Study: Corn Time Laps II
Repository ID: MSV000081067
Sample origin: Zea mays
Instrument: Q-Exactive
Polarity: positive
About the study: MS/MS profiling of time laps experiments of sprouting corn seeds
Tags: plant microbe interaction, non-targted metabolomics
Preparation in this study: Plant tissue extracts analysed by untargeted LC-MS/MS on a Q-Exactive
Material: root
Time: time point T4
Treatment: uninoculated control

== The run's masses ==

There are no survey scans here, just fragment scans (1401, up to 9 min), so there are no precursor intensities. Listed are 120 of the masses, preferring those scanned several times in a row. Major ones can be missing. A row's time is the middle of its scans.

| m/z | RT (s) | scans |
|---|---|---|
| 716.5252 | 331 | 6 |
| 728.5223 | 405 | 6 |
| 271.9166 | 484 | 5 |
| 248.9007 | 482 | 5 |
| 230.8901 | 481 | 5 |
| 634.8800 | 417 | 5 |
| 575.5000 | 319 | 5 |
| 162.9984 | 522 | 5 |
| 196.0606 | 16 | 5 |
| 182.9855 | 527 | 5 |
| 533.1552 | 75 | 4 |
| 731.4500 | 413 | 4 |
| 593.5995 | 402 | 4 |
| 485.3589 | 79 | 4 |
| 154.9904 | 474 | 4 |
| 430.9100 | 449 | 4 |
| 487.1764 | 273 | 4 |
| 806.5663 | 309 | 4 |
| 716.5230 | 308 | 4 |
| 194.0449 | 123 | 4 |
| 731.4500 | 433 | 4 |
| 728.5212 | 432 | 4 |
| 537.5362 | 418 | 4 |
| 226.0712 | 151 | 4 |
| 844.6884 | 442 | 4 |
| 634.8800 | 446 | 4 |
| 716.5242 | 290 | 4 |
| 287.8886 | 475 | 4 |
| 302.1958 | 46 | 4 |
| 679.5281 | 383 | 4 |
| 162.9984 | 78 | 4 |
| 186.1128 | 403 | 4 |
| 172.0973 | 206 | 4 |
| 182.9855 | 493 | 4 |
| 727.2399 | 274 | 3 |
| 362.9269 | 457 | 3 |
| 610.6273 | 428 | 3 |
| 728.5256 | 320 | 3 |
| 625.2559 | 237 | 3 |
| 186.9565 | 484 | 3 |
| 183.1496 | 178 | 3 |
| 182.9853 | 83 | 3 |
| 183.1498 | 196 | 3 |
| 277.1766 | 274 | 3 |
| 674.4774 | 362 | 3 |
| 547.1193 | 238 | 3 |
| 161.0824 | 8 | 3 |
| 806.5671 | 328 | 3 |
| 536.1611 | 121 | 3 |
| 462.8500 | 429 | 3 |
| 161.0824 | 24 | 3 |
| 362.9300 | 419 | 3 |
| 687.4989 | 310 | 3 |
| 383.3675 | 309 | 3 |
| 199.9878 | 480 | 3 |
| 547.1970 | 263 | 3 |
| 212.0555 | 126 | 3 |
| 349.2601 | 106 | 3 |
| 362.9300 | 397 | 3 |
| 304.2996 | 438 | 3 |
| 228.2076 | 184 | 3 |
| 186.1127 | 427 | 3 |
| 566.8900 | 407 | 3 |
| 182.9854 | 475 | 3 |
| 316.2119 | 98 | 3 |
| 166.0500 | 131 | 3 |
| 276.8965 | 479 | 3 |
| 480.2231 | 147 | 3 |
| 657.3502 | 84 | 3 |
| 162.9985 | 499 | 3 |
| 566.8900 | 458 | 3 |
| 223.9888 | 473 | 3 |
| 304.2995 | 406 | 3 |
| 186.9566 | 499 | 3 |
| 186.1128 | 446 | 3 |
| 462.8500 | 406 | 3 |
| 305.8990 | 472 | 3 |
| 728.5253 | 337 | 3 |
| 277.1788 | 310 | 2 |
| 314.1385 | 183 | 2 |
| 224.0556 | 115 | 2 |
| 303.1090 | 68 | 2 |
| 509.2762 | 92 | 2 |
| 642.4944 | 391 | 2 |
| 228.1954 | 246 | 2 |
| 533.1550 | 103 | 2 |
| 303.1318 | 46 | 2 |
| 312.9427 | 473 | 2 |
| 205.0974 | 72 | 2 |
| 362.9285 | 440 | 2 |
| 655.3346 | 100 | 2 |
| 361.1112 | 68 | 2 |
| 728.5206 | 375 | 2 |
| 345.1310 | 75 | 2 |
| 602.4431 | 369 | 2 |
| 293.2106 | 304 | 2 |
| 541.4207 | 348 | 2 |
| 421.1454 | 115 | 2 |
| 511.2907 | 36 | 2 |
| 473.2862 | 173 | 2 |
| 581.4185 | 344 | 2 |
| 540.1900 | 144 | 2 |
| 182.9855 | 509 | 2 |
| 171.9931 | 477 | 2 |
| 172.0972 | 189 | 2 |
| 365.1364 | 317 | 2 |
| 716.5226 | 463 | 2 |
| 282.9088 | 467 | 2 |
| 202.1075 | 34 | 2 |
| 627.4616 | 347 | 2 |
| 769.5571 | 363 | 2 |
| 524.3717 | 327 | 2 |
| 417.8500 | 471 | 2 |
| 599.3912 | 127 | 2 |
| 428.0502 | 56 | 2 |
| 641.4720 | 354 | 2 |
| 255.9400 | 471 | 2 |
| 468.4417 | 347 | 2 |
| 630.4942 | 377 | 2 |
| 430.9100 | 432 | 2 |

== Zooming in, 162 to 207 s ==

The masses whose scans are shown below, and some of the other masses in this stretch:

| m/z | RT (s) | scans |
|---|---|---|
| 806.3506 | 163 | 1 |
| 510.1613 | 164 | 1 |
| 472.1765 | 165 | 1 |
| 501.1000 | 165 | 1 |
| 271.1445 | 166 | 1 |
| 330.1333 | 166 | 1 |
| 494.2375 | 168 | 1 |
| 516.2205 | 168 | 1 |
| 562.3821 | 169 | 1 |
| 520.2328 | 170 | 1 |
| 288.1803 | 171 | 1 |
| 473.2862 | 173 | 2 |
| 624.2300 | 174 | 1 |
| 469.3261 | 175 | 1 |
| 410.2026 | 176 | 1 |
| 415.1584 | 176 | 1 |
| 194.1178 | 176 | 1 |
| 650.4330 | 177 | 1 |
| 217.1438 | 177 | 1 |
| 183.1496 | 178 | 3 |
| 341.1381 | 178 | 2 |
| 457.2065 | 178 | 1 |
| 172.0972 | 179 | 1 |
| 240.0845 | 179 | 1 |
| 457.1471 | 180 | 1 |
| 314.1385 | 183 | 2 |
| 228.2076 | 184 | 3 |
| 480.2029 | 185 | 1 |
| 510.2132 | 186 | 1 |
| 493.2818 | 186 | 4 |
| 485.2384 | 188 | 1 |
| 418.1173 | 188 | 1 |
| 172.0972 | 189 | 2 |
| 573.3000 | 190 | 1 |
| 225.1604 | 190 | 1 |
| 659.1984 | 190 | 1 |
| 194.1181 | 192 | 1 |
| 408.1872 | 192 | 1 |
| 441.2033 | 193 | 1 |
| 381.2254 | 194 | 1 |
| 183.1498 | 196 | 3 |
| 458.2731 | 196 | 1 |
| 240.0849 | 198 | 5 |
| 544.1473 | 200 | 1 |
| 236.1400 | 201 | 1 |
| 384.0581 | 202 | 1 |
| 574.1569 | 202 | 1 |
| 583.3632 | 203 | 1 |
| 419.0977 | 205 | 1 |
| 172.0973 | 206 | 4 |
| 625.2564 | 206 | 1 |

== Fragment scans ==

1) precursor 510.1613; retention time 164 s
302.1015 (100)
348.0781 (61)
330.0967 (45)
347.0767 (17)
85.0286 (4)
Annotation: Ion formula probably C23H28NO12+.
Peaks:
m/z 85.0286 C4H5O2+
m/z 302.1015 C16H16NO5+
m/z 330.0967 C17H16NO6+
m/z 347.0767 C17H15O8+

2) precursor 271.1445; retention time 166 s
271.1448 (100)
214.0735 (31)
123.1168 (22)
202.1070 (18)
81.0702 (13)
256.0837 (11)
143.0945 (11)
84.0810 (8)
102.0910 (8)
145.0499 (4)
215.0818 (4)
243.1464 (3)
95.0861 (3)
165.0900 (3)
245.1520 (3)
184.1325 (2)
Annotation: Ion formula probably C16H19N2O2+. This spectrum alone may not be enough to confirm it.
Peaks:
m/z 81.0702 C6H9+
m/z 84.0810 C5H10N+
m/z 95.0861 C7H11+
m/z 102.0910 C5H12NO+
m/z 123.1168 C9H15+
m/z 214.0735 C12H10N2O2+•
m/z 215.0818 C12H11N2O2+ loss of C4H8
m/z 271.1448 precursor

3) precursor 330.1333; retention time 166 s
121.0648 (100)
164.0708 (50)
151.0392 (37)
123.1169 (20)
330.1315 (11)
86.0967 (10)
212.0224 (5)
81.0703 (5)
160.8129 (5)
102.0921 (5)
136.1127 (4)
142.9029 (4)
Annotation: Ion C18H20NO5+, likely [M+H]+ of C18H19NO5; structure open.
Peaks:
m/z 81.0703 C6H9+
m/z 86.0967 C5H12N+
m/z 102.0921 C5H12NO+
m/z 121.0648 C8H9O+
m/z 123.1169 C9H15+
m/z 136.1127 C9H14N+
m/z 151.0392 C8H7O3+
m/z 164.0708 C9H10NO2+
m/z 330.1315 precursor

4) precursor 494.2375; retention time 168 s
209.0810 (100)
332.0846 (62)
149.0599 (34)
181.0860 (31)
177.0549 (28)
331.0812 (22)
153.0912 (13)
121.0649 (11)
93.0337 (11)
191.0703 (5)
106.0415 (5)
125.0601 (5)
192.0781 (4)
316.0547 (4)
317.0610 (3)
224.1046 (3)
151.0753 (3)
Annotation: Ion C25H36NO9+, likely [M+NH4]+ of C25H32O9; structure open.
Peaks:
m/z 93.0337 C6H5O+
m/z 121.0649 C8H9O+
m/z 125.0601 C7H9O2+
m/z 149.0599 C9H9O2+
m/z 153.0912 C9H13O2+
m/z 177.0549 C10H9O3+
m/z 181.0860 C10H13O3+
m/z 191.0703 C11H11O3+
m/z 209.0810 C11H13O4+
Possible structures for C25H32O9 [M+NH4]+ (probability):
COc1cc(C(OC(C)=O)C(C)Oc2c(OC)cc(C=CCO)cc2OC)cc(OC)c1OC, p=0.12
not listed, p=0.88

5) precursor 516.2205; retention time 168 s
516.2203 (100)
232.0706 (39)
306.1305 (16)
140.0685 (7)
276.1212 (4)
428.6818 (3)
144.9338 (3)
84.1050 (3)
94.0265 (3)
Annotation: Tentatively COc1cc(C(NCCO)C(CO)Oc2c(OC)cc(C=CCO)cc2OC)cc(OC)c1OC or a related isomer (C25H35NO9, [M+Na]+). This scan alone may not settle the call.
Peaks:
m/z 94.0265 C3H5NNaO+
m/z 140.0685 C5H11NNaO2+
m/z 232.0706 C11H13NaO4+•
m/z 276.1212 C13H19NNaO4+
m/z 306.1305 C14H21NNaO5+
m/z 516.2203 precursor
Possible structures for C25H35NO9 [M+Na]+ (probability):
COc1cc(C(NCCO)C(CO)Oc2c(OC)cc(C=CCO)cc2OC)cc(OC)c1OC, p=0.35
COc1cc(C(C(CO)Oc2c(OC)cc(C=CCO)cc2OC)N(C)CCO)cc(OC)c1O (in silico), p=0.04
not listed, p=0.61

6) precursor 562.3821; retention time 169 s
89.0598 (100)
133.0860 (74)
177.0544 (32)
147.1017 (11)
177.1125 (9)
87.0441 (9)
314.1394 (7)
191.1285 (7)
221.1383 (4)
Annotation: Ion C25H56NO12+, likely [M+NH4]+ of C25H52O12; structure open. Class: Organooxygen compounds.
Peaks:
m/z 87.0441 C4H7O2+
m/z 89.0598 C4H9O2+
m/z 133.0860 C6H13O3+
m/z 147.1017 C7H15O3+
m/z 177.0544 C10H9O3+
m/z 177.1125 C8H17O4+
m/z 191.1285 C9H19O4+
m/z 221.1383 C10H21O5+
Possible structures for C25H52O12 [M+NH4]+ (probability):
CC(C)OCCOCCOCCOCCOCCOCCOCCOCCOCCOCCOCCO, p=0.06
CCOCCOCCOCCOCCOCCOCCOCCOCCOCCOCCOCCOC, p=0.05
CC(COCCOCCOCCOCCOCCO)OCC(C)OCC(C)OCCOCCOCCO (in silico), p=0.04
not listed, p=0.85

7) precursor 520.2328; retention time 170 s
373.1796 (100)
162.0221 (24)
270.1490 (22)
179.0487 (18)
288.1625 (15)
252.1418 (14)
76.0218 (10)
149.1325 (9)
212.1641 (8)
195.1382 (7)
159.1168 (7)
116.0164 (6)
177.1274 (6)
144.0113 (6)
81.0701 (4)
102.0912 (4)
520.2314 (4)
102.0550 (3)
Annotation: Ion C22H38N3O9S+, likely [M+H]+ of C22H37N3O9S; structure open. Class: Carboxylic acids and derivatives.
Peaks:
m/z 76.0218 C2H6NS+
m/z 116.0164 C4H6NOS+
m/z 144.0113 C5H6NO2S+
m/z 149.1325 C11H17+
m/z 159.1168 C12H15+
m/z 162.0221 C5H8NO3S+
m/z 177.1274 C12H17O+
m/z 195.1382 C12H19O2+
m/z 212.1641 C12H22NO2+
m/z 252.1418 C14H22NOS+
m/z 288.1625 C14H26NO3S+
m/z 373.1796 C17H29N2O5S+
m/z 520.2314 precursor

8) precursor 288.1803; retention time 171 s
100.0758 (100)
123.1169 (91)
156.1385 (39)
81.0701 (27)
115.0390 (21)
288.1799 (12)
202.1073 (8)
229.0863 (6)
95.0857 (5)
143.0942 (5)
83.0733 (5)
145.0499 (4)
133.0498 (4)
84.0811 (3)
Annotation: Ion C14H26NO5+, likely [M+H]+ of C14H25NO5; structure open.
Peaks:
m/z 81.0701 C6H9+
m/z 95.0857 C7H11+
m/z 100.0758 C5H10NO+
m/z 115.0390 C5H7O3+
m/z 123.1169 C9H15+
m/z 156.1385 C9H18NO+
m/z 202.1073 C9H16NO4+ loss of C5H10O
m/z 288.1799 precursor
Possible structures for C14H25NO5 [M+H]+ (probability):
COC(=O)CCC(=O)OC1CC(C)(C)N(O)C(C)(C)C1, p=0.08
CC1(C)CC(OC(=O)CCCC(=O)O)CC(C)(C)N1O (in silico), p=0.06
CC(CC(=O)O)C(=O)OC1CC(C)(C)N(O)C(C)(C)C1, p=0.05
not listed, p=0.81

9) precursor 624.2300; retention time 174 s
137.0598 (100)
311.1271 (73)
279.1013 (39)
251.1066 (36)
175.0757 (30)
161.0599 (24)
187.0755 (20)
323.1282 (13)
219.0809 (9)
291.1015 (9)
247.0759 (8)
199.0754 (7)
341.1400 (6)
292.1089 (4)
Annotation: Ion C29H38NO14+, likely [M+NH4]+ of C29H34O14; structure open. Class: 2-arylbenzofuran flavonoids.
Peaks:
m/z 137.0598 C8H9O2+
m/z 161.0599 C10H9O2+
m/z 175.0757 C11H11O2+
m/z 187.0755 C12H11O2+
m/z 199.0754 C13H11O2+
m/z 219.0809 C16H11O+
m/z 247.0759 C17H11O2+
m/z 251.1066 C17H15O2+
m/z 279.1013 C18H15O3+
m/z 291.1015 C19H15O3+
m/z 311.1271 C19H19O4+
m/z 323.1282 C20H19O4+
m/z 341.1400 C20H21O5+
Possible structures for C29H34O14 [M+NH4]+ (probability):
COc1cc(C2Oc3c(OC)cc(C=CCOC4OC(COC(=O)CC(=O)O)C(O)C(O)C4O)cc3C2CO)ccc1O (in silico), p=0.10
not listed, p=0.90

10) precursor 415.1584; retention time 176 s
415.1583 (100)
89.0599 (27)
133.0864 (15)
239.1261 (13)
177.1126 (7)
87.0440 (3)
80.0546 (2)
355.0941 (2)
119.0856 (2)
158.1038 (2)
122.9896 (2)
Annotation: Ion C17H28NaO10+, likely [M+Na]+ of C17H28O10; structure open. This ion alone may not settle the call.
Peaks:
m/z 87.0440 C4H7O2+
m/z 89.0599 C4H9O2+
m/z 119.0856 C9H11+
m/z 133.0864 C6H13O3+
m/z 177.1126 C8H17O4+
m/z 239.1261 C11H20NaO4+
m/z 415.1583 precursor

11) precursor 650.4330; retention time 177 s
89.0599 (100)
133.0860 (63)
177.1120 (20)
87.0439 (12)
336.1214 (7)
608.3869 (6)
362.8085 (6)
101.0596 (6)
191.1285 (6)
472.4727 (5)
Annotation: Ion C29H64NO14+, likely [M+NH4]+ of C29H60O14; structure open. Class: Organooxygen compounds.
Peaks:
m/z 87.0439 C4H7O2+
m/z 89.0599 C4H9O2+
m/z 101.0596 C5H9O2+
m/z 133.0860 C6H13O3+
m/z 177.1120 C8H17O4+
m/z 191.1285 C9H19O4+

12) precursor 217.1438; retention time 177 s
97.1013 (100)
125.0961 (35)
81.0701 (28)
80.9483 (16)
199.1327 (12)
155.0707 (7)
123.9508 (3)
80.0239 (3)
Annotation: The ion is C11H21O4+.
Peaks:
m/z 81.0701 C6H9+
m/z 97.1013 C7H13+
m/z 125.0961 C8H13O+ loss of C3H8O3
m/z 155.0707 C8H11O3+
m/z 199.1327 C11H19O3+ loss of H2O

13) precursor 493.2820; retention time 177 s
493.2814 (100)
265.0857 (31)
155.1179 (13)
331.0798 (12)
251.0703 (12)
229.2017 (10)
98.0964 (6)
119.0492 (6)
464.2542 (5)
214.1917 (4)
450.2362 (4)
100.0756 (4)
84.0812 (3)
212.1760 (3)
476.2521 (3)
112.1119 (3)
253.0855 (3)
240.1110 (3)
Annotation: Tentatively O=C1C2c3cc(ccc3OC2c2ccc(O)cc2)C2CC(O)=NCCCN1CCCCNCCCN2 or a related isomer (C28H36N4O4, [M+H]+). Class: 2-arylbenzofuran flavonoids.
Peaks:
m/z 84.0812 C5H10N+
m/z 98.0964 C6H12N+
m/z 100.0756 C5H10NO+
m/z 112.1119 C7H14N+
m/z 119.0492 C8H7O+
m/z 155.1179 C8H15N2O+
m/z 212.1760 C11H22N3O+
m/z 214.1917 C11H24N3O+
m/z 229.2017 C11H25N4O+
m/z 251.0703 C16H11O3+
m/z 253.0855 C16H13O3+
m/z 265.0857 C17H13O3+
m/z 464.2542 C27H34N3O4+ loss of CH3N
m/z 476.2521 C28H34N3O4+ loss of NH3
m/z 493.2814 precursor
Possible structures for C28H36N4O4 [M+H]+ (probability):
O=C1C2c3cc(ccc3OC2c2ccc(O)cc2)C2CC(O)=NCCCN1CCCCNCCCN2, p=0.35
O=C1CC2NCCCNCCCCN(CCCN1)C(=O)C=Cc1ccc(O)c(c1)Oc1ccc2cc1, p=0.12
O=C1CC2NCCCNCCCCN(CCCN1)C(=O)C1c3c(cccc32)OC1c1ccc(O)cc1, p=0.11
O=C1CC2NCCCCNCCCN(CCCN1)C(=O)C1c3cc2ccc3OC1c1ccc(O)cc1, p=0.06
not listed, p=0.36

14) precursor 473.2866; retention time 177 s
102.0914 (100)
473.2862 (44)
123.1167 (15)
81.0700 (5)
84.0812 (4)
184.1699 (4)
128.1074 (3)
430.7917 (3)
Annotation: Ion formula probably C23H41N2O8+.
Peaks:
m/z 81.0700 C6H9+
m/z 84.0812 C5H10N+
m/z 102.0914 C5H12NO+
m/z 123.1167 C9H15+
m/z 184.1699 C11H22NO+
m/z 473.2862 precursor

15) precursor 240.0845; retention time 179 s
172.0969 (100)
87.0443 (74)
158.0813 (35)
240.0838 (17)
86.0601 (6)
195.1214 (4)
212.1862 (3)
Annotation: Ion formula probably C9H15NNaO5+. This ion alone may not settle the call.
Peaks:
m/z 86.0601 C4H8NO+
m/z 87.0443 C4H7O2+
m/z 158.0813 C7H12NO3+ loss of C2H3NaO2
m/z 172.0969 C8H14NO3+ loss of CHNaO2
m/z 240.0838 precursor

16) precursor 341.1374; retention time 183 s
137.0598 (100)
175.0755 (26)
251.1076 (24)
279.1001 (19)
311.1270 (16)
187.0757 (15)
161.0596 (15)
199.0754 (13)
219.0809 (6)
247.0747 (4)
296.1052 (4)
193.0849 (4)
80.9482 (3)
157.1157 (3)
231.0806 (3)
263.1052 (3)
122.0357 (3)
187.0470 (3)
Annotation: Tentatively pinoresinol, COc1cc(C2OCC3C(c4ccc(O)c(OC)c4)OCC23)ccc1O or a related isomer (C20H22O6, [M+H-H2O]+).
Peaks:
m/z 137.0598 C8H9O2+
m/z 161.0596 C10H9O2+
m/z 175.0755 C11H11O2+
m/z 187.0757 C12H11O2+
m/z 199.0754 C13H11O2+
m/z 219.0809 C16H11O+
m/z 247.0747 C17H11O2+
m/z 251.1076 C17H15O2+ loss of C3H6O3
m/z 311.1270 C19H19O4+ loss of CH2O
Possible structures for C20H22O6 [M+H-H2O]+ (probability):
pinoresinol, COc1cc(C2OCC3C(c4ccc(O)c(OC)c4)OCC23)ccc1O, p=0.37
Dehydrodiconiferyl alcohol, COc1cc(C2Oc3c(OC)cc(C=CCO)cc3C2CO)ccc1O, p=0.09
not listed, p=0.54

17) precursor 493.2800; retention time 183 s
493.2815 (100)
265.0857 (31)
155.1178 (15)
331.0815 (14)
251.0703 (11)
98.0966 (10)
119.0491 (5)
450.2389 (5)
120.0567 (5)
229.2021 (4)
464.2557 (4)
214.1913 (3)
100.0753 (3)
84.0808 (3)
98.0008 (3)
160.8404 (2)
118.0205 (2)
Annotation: Tentatively O=C1C2c3cc(ccc3OC2c2ccc(O)cc2)C2CC(O)=NCCCN1CCCCNCCCN2 or a related isomer (C28H36N4O4, [M+H]+).
Peaks:
m/z 84.0808 C5H10N+
m/z 98.0966 C6H12N+
m/z 100.0753 C5H10NO+
m/z 119.0491 C8H7O+
m/z 120.0567 C8H8O+•
m/z 155.1178 C8H15N2O+
m/z 214.1913 C11H24N3O+
m/z 229.2021 C11H25N4O+
m/z 251.0703 C16H11O3+
m/z 265.0857 C17H13O3+
m/z 450.2389 C26H32N3O4+ loss of C2H5N
m/z 464.2557 C27H34N3O4+ loss of CH3N
m/z 493.2815 precursor
Possible structures for C28H36N4O4 [M+H]+ (probability):
O=C1C2c3cc(ccc3OC2c2ccc(O)cc2)C2CC(O)=NCCCN1CCCCNCCCN2, p=0.35
O=C1CC2NCCCNCCCCN(CCCN1)C(=O)C=Cc1ccc(O)c(c1)Oc1ccc2cc1, p=0.12
O=C1CC2NCCCNCCCCN(CCCN1)C(=O)C1c3c(cccc32)OC1c1ccc(O)cc1, p=0.11
O=C1CC2NCCCCNCCCN(CCCN1)C(=O)C1c3cc2ccc3OC1c1ccc(O)cc1, p=0.06
not listed, p=0.36

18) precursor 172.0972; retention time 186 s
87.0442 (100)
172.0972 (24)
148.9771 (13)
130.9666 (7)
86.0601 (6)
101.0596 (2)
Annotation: Ion formula probably C8H14NO3+. This scan alone may not settle the call.
Peaks:
m/z 86.0601 C4H8NO+ loss of C4H6O2
m/z 87.0442 C4H7O2+ loss of C4H7NO
m/z 172.0972 precursor

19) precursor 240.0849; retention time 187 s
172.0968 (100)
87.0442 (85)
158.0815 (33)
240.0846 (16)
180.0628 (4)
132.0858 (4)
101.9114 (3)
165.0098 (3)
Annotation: Small ions: 158.0815 C7H12NO3+, 87.0442 C4H7O2+. Formula candidates: C9H15NNaO5+ 0.09.

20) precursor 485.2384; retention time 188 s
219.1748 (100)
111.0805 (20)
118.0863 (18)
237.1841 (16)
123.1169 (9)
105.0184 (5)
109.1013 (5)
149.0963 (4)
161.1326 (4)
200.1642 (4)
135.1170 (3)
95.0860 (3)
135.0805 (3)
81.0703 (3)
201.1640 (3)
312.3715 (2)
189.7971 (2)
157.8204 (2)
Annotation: The ion is C24H37O10+. Class: Prenol lipids.
Peaks:
m/z 105.0184 C3H5O4+
m/z 109.1013 C8H13+
m/z 111.0805 C7H11O+
m/z 123.1169 C9H15+
m/z 149.0963 C10H13O+
m/z 219.1748 C15H23O+
m/z 237.1841 C15H25O2+

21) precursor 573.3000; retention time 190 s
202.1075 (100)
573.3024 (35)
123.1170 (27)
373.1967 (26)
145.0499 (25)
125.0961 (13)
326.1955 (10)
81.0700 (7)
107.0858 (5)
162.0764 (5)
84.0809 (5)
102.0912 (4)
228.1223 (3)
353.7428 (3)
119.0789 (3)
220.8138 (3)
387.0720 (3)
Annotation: Small ions: 123.1170 C9H15+, 107.0858 C8H11+, 81.0700 C6H9+.

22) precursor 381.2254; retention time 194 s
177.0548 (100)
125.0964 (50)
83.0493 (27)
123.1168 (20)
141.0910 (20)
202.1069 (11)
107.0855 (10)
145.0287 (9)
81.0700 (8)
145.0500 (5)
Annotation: Small ions: 125.0964 C8H13O+, 123.1168 C9H15+, 107.0855 C8H11+, 81.0700 C6H9+. Formula candidates: C21H33O6+ 0.23; C19H34NaO6+ 0.16.

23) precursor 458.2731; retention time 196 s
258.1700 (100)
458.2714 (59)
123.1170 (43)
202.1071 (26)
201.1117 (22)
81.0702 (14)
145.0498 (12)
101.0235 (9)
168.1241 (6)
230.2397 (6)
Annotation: Small ions: 168.1241 C7H14N5+, 123.1170 C9H15+, 101.0235 C4H5O3+, 81.0702 C6H9+. Formula candidates: C23H40NO8+ 0.18.

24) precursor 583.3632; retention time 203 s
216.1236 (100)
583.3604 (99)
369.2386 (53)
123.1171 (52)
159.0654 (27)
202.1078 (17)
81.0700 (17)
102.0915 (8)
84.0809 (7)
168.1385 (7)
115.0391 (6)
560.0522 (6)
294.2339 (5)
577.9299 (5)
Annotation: Small ions: 123.1171 C9H15+, 115.0391 C5H7O3+, 84.0809 C5H10N+, 81.0700 C6H9+.

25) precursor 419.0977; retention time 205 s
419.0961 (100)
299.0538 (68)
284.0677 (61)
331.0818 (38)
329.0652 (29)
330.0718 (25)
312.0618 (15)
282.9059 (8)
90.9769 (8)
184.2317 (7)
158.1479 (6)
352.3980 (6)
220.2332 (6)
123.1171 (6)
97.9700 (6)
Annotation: The ion is C20H19O10+.
Peaks:
m/z 284.0677 C16H12O5+•
m/z 299.0538 C16H11O6+
m/z 312.0618 C17H12O6+•
m/z 329.0652 C17H13O7+ loss of C3H6O3
m/z 330.0718 C17H14O7+•
m/z 331.0818 C17H15O7+ loss of C3H4O3
m/z 419.0961 precursor

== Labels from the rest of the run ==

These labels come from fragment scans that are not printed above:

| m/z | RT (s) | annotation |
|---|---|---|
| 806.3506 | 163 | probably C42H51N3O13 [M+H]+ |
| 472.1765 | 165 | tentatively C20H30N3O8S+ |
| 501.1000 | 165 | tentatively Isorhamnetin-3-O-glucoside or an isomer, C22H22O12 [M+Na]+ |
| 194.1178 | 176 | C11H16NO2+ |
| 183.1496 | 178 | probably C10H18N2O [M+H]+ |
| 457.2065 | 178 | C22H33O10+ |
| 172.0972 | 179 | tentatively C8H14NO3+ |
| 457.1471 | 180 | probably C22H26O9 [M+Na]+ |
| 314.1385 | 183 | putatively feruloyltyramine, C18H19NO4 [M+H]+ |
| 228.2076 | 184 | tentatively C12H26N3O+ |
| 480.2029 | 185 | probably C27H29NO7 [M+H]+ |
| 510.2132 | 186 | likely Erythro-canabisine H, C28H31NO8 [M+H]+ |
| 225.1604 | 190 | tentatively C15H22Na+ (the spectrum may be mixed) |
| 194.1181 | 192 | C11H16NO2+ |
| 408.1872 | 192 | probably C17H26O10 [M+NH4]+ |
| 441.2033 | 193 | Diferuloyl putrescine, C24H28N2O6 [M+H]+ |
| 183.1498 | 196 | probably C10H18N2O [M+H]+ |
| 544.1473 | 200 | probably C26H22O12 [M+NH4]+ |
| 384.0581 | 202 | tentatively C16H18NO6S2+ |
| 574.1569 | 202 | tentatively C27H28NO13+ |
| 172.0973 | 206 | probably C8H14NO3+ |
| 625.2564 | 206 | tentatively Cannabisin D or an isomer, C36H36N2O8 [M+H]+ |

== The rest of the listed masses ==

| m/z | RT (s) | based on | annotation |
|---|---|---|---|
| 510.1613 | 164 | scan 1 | tentatively C23H28NO12+ |
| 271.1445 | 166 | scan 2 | tentatively C16H19N2O2+ |
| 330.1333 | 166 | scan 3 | probably C18H19NO5 [M+H]+ |
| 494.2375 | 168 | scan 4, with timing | probably [M+H]+ of the molecule that gives 516.2205 (C25H35NO9) |
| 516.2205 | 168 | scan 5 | tentatively COc1cc(C(NCCO)C(CO)Oc2c(OC)cc(C=CCO)cc2OC)cc(OC)c1OC or an isomer, C25H35NO9 [M+Na]+ |
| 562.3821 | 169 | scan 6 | probably C25H52O12 [M+NH4]+ |
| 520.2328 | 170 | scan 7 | probably C22H37N3O9S [M+H]+ |
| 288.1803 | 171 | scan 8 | probably C14H25NO5 [M+H]+ |
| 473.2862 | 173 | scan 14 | tentatively C23H41N2O8+ |
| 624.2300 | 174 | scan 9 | probably C29H34O14 [M+NH4]+ |
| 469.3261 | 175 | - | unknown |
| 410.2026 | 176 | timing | probably [M+NH4]+ of the molecule that gives 415.1584 (C17H28O10) |
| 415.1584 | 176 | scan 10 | probably C17H28O10 [M+Na]+ |
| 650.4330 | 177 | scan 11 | probably C29H60O14 [M+NH4]+ |
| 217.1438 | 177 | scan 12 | C11H21O4+ |
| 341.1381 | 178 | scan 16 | tentatively pinoresinol or an isomer, C20H22O6 [M+H-H2O]+ |
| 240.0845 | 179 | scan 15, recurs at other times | tentatively C9H15NNaO5+ (perhaps background, or a peak's tail) |
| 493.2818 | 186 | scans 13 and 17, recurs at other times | tentatively O=C1C2c3cc(ccc3OC2c2ccc(O)cc2)C2CC(O)=NCCCN1CCCCNCCCN2 or an isomer, C28H36N4O4 [M+H]+ (perhaps background, or a peak's tail) |
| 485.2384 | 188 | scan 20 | C24H37O10+ |
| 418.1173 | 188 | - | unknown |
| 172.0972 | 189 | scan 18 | tentatively C8H14NO3+ |
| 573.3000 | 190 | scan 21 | unknown |
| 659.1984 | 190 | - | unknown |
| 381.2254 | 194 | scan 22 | unknown |
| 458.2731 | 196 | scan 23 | unknown |
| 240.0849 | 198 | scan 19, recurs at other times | unknown (perhaps background, or a peak's tail) |
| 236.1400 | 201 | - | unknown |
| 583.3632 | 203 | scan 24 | unknown |
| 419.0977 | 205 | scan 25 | C20H19O10+ |

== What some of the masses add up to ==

- At 168 s, 2 masses probably come from one molecule, tentatively COc1cc(C(NCCO)C(CO)Oc2c(OC)cc(C=CCO)cc2OC)cc(OC)c1OC or an isomer (C25H35NO9): 516.2205 [M+Na]+ and 494.2375 [M+H]+.
- At 176 s, 2 masses probably come from one molecule, C17H28O10: 415.1584 [M+Na]+ and 410.2026 [M+NH4]+.